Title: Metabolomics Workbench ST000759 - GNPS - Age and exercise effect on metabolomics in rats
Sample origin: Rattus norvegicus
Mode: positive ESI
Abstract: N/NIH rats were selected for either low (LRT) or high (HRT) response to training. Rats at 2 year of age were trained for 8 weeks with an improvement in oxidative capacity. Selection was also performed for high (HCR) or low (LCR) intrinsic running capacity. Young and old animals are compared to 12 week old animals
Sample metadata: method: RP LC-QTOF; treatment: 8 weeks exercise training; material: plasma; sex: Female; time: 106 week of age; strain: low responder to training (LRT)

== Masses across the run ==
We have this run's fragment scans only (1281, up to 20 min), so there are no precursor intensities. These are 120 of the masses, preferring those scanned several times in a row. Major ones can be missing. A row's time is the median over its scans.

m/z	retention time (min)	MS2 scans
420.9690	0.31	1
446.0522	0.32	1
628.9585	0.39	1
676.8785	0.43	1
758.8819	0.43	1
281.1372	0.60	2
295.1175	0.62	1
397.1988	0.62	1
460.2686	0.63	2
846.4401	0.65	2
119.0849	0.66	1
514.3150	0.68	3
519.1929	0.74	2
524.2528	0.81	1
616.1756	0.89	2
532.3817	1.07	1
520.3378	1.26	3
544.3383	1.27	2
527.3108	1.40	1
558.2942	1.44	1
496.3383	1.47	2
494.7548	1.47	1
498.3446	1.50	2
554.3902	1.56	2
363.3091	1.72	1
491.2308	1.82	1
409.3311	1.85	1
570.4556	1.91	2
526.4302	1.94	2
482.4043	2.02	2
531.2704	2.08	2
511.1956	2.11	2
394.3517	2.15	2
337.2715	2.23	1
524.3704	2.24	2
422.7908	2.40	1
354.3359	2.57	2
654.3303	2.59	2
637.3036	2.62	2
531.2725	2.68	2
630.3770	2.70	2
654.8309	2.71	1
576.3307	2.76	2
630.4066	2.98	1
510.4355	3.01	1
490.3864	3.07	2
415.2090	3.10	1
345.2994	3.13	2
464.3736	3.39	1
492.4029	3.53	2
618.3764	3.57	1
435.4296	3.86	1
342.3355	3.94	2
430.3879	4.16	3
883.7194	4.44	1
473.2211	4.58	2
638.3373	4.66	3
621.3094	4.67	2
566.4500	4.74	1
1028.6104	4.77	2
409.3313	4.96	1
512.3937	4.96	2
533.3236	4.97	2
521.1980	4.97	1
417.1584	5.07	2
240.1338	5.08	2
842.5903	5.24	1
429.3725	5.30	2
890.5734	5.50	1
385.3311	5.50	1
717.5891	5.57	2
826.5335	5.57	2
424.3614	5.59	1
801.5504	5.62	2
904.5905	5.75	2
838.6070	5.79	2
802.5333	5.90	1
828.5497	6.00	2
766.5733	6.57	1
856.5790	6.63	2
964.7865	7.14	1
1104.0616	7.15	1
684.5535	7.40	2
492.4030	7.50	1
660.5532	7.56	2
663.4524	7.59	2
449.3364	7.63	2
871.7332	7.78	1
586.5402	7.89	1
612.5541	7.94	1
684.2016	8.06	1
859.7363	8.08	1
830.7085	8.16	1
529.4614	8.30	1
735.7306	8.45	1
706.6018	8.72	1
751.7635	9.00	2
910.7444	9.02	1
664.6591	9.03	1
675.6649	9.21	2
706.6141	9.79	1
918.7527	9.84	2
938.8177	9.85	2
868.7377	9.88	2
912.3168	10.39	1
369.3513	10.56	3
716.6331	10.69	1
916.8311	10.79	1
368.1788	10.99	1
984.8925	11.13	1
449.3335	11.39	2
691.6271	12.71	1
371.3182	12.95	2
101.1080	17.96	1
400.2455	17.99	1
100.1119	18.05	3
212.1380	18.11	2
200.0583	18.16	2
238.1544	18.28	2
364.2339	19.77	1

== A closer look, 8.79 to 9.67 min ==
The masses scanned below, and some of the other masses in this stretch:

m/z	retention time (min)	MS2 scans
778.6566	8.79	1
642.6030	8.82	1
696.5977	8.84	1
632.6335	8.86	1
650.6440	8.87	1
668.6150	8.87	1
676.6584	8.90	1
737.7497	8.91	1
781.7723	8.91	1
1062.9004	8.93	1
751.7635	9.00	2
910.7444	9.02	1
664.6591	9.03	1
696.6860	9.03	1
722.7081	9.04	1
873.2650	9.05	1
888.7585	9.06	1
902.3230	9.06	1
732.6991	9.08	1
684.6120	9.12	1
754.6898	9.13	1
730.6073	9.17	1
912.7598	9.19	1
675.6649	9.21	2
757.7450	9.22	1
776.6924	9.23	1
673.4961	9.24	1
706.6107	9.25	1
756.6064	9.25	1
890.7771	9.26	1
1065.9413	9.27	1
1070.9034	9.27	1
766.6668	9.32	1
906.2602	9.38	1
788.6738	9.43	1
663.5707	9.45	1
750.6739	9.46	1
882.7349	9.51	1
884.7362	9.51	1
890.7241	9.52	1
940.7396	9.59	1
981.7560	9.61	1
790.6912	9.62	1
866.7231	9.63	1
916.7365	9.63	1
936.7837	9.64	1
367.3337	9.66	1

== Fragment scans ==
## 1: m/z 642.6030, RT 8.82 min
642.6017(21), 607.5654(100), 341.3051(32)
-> DG 18:0_18:0, C39H76O5, [M+NH4]+; diacylglycerol by its class-specific fragments.
Assigned peaks:
- 642.6017 C39H80NO5+ precursor
- 607.5654 C39H75O4+ (H2O + NH3 lost)
- 341.3051 C21H41O3+

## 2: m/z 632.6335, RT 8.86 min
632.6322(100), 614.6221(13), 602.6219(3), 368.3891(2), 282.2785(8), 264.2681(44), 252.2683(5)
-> Ion formula C42H82NO2+; adduct and structure open. Confidence 1.00. Class: Sphingolipids.
Assigned peaks:
- 632.6322 C42H82NO2+ precursor
- 614.6221 C42H80NO+ (H2O lost)
- 602.6219 C41H80NO+ (CH2O lost)
- 368.3891 C24H50NO+
- 282.2785 C18H36NO+
- 264.2681 C18H34N+
- 252.2683 C17H34N+

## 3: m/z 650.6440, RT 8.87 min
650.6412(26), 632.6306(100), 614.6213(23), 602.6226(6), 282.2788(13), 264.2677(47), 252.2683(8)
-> Fragments are those of a ceramide. Mass fits Cer 18:1;O2/24:0, C42H83NO3, as [M+H]+.
Assigned peaks:
- 650.6412 C42H84NO3+ precursor
- 632.6306 C42H82NO2+ (H2O lost)
- 614.6213 C42H80NO+ (2 H2O lost)
- 602.6226 C41H80NO+ (CH4O2 lost)
- 282.2788 C18H36NO+
- 264.2677 C18H34N+
- 252.2683 C17H34N+

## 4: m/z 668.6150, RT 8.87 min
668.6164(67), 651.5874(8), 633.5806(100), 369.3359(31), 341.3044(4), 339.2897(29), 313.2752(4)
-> The fragments point to diacylglycerol: DG 18:1_20:0, C41H78O5, [M+NH4]+. Double-bond positions are not determined.
Assigned peaks:
- 668.6164 C41H82NO5+ precursor
- 633.5806 C41H77O4+ (H2O + NH3 lost)
- 369.3359 C23H45O3+
- 341.3044 C21H41O3+
- 339.2897 C21H39O3+
- 313.2752 C19H37O3+

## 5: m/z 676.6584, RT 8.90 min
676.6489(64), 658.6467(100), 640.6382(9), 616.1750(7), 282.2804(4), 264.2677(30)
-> ceramide; Cer 18:1;O2/26:1; C44H85NO3; [M+H]+. Double-bond positions are not determined.
Assigned peaks:
- 658.6467 C44H84NO2+ (H2O lost)
- 640.6382 C44H82NO+ (2 H2O lost)
- 282.2804 C18H36NO+
- 264.2677 C18H34N+

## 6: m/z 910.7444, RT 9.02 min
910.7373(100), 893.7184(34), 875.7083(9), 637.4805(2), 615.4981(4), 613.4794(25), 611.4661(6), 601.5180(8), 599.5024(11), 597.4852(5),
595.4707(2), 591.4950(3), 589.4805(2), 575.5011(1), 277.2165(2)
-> Tentative: TG 54:7;O (C57H96O7, [M+NH4]+). Belongs to triacylglycerol.
Assigned peaks:
- 893.7184 C57H97O7+ (NH3 lost)
- 613.4794 C39H65O5+
- 611.4661 C39H63O5+
- 599.5024 C39H67O4+
- 277.2165 C18H29O2+

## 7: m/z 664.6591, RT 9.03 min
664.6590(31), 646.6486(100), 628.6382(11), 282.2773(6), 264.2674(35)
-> ceramide; Cer 18:1;O2/25:0; C43H85NO3; [M+H]+.
Assigned peaks:
- 664.6590 C43H86NO3+ precursor
- 646.6486 C43H84NO2+ (H2O lost)
- 628.6382 C43H82NO+ (2 H2O lost)
- 264.2674 C18H34N+

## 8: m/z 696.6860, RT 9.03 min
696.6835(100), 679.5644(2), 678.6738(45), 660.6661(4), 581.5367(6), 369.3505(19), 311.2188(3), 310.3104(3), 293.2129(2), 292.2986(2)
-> Tentatively the lipid Cer 44:0;O3 (C44H89NO4, [M+H]+). Confidence 0.63.
Assigned peaks:
- 696.6835 C44H90NO4+ precursor
- 678.6738 C44H88NO3+ (H2O lost)
- 660.6661 C44H86NO2+ (2 H2O lost)
- 369.3505 C27H45+
- 310.3104 C20H40NO+
- 292.2986 C20H38N+

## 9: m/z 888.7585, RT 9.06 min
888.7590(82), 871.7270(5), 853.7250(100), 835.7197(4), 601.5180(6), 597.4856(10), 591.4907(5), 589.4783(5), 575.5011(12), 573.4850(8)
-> C55H102NO7+; most likely C55H98O7 as [M+NH4]+. No structure assigned. Confidence 0.99. Class: Glycerolipids.
Assigned peaks:
- 888.7590 C55H102NO7+ precursor
- 853.7250 C55H97O6+ (H2O + NH3 lost)
- 835.7197 C55H95O5+ (2 H2O + NH3 lost)
- 601.5180 C39H69O4+
- 575.5011 C37H67O4+
- 573.4850 C37H65O4+

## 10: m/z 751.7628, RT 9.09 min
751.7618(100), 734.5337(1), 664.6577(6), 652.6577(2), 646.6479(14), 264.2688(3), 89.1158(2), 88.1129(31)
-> Formula candidates: C48H99N2O3+ 0.25. Fragments with one fitting formula: 88.1129 C5H14N+.

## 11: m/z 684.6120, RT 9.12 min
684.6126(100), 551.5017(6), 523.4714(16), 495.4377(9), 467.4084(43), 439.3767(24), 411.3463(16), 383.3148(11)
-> triacylglycerol; TG 38:0; C41H78O6; [M+NH4]+.
Assigned peaks:
- 684.6126 C41H82NO6+ precursor
- 551.5017 C35H67O4+
- 523.4714 C33H63O4+
- 495.4377 C31H59O4+
- 467.4084 C29H55O4+
- 439.3767 C27H51O4+
- 411.3463 C25H47O4+
- 383.3148 C23H43O4+

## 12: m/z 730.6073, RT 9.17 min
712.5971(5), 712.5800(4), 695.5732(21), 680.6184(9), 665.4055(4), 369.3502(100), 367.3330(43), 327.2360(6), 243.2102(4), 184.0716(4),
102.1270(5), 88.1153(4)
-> Probably CE 22:6;O, C49H76O3, as [M+NH4]+. Confidence 0.80.
Assigned peaks:
- 695.5732 C49H75O2+ (H2O + NH3 lost)
- 369.3502 C27H45+
- 243.2102 C18H27+

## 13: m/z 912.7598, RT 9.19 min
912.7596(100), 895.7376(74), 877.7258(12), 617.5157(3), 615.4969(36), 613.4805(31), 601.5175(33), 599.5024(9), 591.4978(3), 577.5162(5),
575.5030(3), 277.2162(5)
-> Ion formula probably C57H102NO7+.
Assigned peaks:
- 912.7596 C57H102NO7+ precursor
- 895.7376 C57H99O7+ (NH3 lost)
- 877.7258 C57H97O6+ (H2O + NH3 lost)
- 617.5157 C39H69O5+
- 615.4969 C39H67O5+
- 613.4805 C39H65O5+
- 601.5175 C39H69O4+
- 599.5024 C39H67O4+
- 591.4978 C37H67O5+
- 577.5162 C37H69O4+
- 575.5030 C37H67O4+
- 277.2162 C18H29O2+

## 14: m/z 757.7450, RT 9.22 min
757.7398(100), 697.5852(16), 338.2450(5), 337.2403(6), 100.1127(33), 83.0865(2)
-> Fragments with one fitting formula: 100.1127 C6H14N+, 83.0865 C6H11+.

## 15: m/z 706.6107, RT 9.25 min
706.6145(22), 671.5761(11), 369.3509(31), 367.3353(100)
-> Probably CE 20:4;O, C47H76O3, as [M+NH4]+. Confidence 0.73.
Assigned peaks:
- 706.6145 C47H80NO3+ precursor
- 671.5761 C47H75O2+ (H2O + NH3 lost)
- 369.3509 C27H45+
- 367.3353 C27H43+

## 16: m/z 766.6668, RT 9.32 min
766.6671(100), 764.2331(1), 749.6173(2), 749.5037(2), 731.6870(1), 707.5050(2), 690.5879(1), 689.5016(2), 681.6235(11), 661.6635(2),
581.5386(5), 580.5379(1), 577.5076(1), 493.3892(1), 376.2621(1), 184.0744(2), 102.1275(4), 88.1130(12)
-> Fragments with one fitting formula: 102.1275 C6H16N+, 88.1130 C5H14N+.

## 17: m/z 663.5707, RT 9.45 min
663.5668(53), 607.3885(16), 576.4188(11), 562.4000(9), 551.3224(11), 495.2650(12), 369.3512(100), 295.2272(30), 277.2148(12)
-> C45H75O3+; most likely C45H74O3 as [M+H]+. No structure assigned. Confidence 0.96. Class: Steroids and steroid derivatives.
Assigned peaks:
- 663.5668 C45H75O3+ precursor
- 369.3512 C27H45+
- 295.2272 C18H31O3+
- 277.2148 C18H29O2+
Candidates for C45H74O3 [M+H]+, with the chance of each:
- CCCCCc1oc(CCCCCCC(=O)OC2CCC3(C)C(=CCC4C3CCC3(C)C(C(C)CCCC(C)C)CCC43)C2)c(C)c1C: 0.14
- something else: 0.86

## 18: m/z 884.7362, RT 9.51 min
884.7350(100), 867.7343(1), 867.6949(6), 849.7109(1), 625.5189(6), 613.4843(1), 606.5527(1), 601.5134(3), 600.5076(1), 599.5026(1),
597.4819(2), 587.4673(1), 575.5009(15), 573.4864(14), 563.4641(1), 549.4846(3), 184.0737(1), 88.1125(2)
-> Ion formula probably C55H98NO7+.
Assigned peaks:
- 884.7350 C55H98NO7+ precursor
- 867.7343 C55H97NO6+•
- 625.5189 C41H69O4+
- 613.4843 C39H65O5+
- 599.5026 C39H67O4+
- 587.4673 C37H63O5+
- 575.5009 C37H67O4+
- 573.4864 C37H65O4+
- 563.4641 C35H63O5+
- 549.4846 C35H65O4+

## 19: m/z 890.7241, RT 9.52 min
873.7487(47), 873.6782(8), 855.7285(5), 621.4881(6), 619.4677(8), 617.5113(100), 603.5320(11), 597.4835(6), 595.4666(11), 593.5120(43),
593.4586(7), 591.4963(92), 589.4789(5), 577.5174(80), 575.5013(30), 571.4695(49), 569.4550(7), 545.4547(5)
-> Ion formula probably C57H96NO6+.
Assigned peaks:
- 621.4881 C41H65O4+
- 617.5113 C39H69O5+
- 603.5320 C39H71O4+
- 593.5120 C37H69O5+
- 593.4586 C39H61O4+
- 591.4963 C37H67O5+
- 589.4789 C37H65O5+
- 577.5174 C37H69O4+
- 575.5013 C37H67O4+
- 571.4695 C37H63O4+
- 569.4550 C37H61O4+
- 545.4547 C35H61O4+

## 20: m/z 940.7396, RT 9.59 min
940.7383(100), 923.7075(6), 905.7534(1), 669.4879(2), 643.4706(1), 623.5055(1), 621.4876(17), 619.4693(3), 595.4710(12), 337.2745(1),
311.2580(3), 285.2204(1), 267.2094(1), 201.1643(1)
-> Lipid: TG 58:12 (C61H94O6, [M+NH4]+). Sum composition; the individual chains are not resolved.
Assigned peaks:
- 940.7383 C61H98NO6+ precursor
- 923.7075 C61H95O6+ (NH3 lost)
- 669.4879 C45H65O4+
- 643.4706 C43H63O4+
- 623.5055 C41H67O4+
- 621.4876 C41H65O4+
- 619.4693 C41H63O4+
- 595.4710 C39H63O4+
- 337.2745 C21H37O3+
- 311.2580 C19H35O3+
- 285.2204 C20H29O+
- 267.2094 C20H27+
- 201.1643 C15H21+

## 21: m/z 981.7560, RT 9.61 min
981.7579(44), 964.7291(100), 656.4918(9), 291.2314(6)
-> Ion formula probably C63H101N2O6+. Another ion of the same compound would help confirm this.

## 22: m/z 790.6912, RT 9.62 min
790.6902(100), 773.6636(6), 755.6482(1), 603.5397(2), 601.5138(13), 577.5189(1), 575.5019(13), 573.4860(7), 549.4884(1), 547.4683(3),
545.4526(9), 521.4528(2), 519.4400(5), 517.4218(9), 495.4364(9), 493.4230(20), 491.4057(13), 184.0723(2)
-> Lipid: TG 46:3 (C49H88O6, [M+NH4]+). Sum composition; the individual chains are not resolved.
Assigned peaks:
- 790.6902 C49H92NO6+ precursor
- 773.6636 C49H89O6+ (NH3 lost)
- 577.5189 C37H69O4+
- 575.5019 C37H67O4+
- 573.4860 C37H65O4+
- 549.4884 C35H65O4+
- 519.4400 C33H59O4+
- 493.4230 C31H57O4+

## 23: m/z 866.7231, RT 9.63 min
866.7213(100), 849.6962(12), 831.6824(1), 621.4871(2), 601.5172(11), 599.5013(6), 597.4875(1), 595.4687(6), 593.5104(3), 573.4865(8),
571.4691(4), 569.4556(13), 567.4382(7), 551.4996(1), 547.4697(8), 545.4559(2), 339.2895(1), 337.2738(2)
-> triacylglycerol; TG 52:7; C55H92O6; [M+NH4]+. Sum composition; the individual chains are not resolved.
Assigned peaks:
- 866.7213 C55H96NO6+ precursor
- 849.6962 C55H93O6+ (NH3 lost)
- 831.6824 C55H91O5+ (H2O + NH3 lost)
- 621.4871 C41H65O4+
- 601.5172 C39H69O4+
- 599.5013 C39H67O4+
- 597.4875 C39H65O4+
- 595.4687 C39H63O4+
- 593.5104 C37H69O5+
- 573.4865 C37H65O4+
- 571.4691 C37H63O4+
- 569.4556 C37H61O4+
- 567.4382 C37H59O4+
- 547.4697 C35H63O4+
- 545.4559 C35H61O4+
- 339.2895 C21H39O3+
- 337.2738 C21H37O3+

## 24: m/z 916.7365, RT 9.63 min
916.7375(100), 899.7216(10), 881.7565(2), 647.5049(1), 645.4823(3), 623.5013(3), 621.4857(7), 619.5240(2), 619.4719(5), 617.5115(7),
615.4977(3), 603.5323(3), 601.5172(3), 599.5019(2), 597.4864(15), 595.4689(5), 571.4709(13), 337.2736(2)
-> Lipid: TG 56:10 (C59H94O6, [M+NH4]+). Only the total of carbons and double bonds is known.
Assigned peaks:
- 916.7375 C59H98NO6+ precursor
- 647.5049 C43H67O4+
- 623.5013 C41H67O4+
- 621.4857 C41H65O4+
- 619.4719 C41H63O4+
- 617.5115 C39H69O5+
- 615.4977 C39H67O5+
- 603.5323 C39H71O4+
- 601.5172 C39H69O4+
- 599.5019 C39H67O4+
- 597.4864 C39H65O4+
- 595.4689 C39H63O4+
- 571.4709 C37H63O4+
- 337.2736 C21H37O3+

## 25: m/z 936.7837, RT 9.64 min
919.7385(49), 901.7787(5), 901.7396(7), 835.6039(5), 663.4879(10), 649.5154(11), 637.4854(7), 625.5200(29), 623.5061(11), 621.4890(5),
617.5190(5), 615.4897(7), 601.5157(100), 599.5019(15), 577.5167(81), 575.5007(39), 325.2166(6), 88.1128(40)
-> Ion formula probably C54H107NNaO9+. Another ion of the same compound would help confirm this. Confidence 0.67.
Assigned peaks:
- 623.5061 C34H71O9+
- 601.5157 C37H70NaO4+
- 575.5007 C35H68NaO4+
- 325.2166 C22H29O2+
- 88.1128 C5H14N+

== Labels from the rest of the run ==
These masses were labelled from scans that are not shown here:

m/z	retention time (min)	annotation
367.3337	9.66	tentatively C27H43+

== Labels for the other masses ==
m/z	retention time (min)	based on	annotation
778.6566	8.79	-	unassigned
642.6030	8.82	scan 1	DG 18:0_18:0, C39H76O5 [M+NH4]+
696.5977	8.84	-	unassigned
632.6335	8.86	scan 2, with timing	probably [M+H-H2O]+ of the molecule that gives 650.6440 (Cer 18:1;O2/24:0)
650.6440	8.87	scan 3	Cer 18:1;O2/24:0, C42H83NO3 [M+H]+
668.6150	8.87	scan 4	DG 18:1_20:0, C41H78O5 [M+NH4]+
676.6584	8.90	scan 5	Cer 18:1;O2/26:1, C44H85NO3 [M+H]+
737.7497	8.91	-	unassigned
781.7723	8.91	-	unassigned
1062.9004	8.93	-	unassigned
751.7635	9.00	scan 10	unassigned
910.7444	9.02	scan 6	tentatively TG 54:7;O or an isomer, C57H96O7 [M+NH4]+
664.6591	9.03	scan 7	Cer 18:1;O2/25:0, C43H85NO3 [M+H]+
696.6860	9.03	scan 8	tentatively Cer 44:0;O3, C44H89NO4 [M+H]+
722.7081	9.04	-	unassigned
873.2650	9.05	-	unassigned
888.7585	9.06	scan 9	probably C55H98O7 [M+NH4]+
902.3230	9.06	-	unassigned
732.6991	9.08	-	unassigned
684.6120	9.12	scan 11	TG 38:0, C41H78O6 [M+NH4]+
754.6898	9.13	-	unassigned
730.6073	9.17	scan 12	likely CE 22:6;O, C49H76O3 [M+NH4]+
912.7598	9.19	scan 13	tentatively C57H102NO7+
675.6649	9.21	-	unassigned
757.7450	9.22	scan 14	unassigned
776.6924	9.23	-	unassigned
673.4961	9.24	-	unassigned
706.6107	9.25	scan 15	likely CE 20:4;O, C47H76O3 [M+NH4]+
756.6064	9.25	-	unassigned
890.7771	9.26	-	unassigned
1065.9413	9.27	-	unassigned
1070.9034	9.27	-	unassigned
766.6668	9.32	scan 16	unassigned
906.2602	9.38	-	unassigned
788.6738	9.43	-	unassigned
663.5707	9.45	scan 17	probably C45H74O3 [M+H]+
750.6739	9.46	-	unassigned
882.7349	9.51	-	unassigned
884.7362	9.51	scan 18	tentatively C55H98NO7+
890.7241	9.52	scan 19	tentatively C57H96NO6+
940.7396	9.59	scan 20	TG 58:12, C61H94O6 [M+NH4]+
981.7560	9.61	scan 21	tentatively C63H101N2O6+
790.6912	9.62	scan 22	TG 46:3, C49H88O6 [M+NH4]+
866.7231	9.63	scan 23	TG 52:7, C55H92O6 [M+NH4]+
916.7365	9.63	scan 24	TG 56:10, C59H94O6 [M+NH4]+
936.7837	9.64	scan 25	tentatively C54H107NNaO9+

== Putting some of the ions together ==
- At 8.87 min, 2 masses probably come from one molecule, Cer 18:1;O2/24:0 (C42H83NO3): 650.6440 [M+H]+ and 632.6335 [M+H-H2O]+.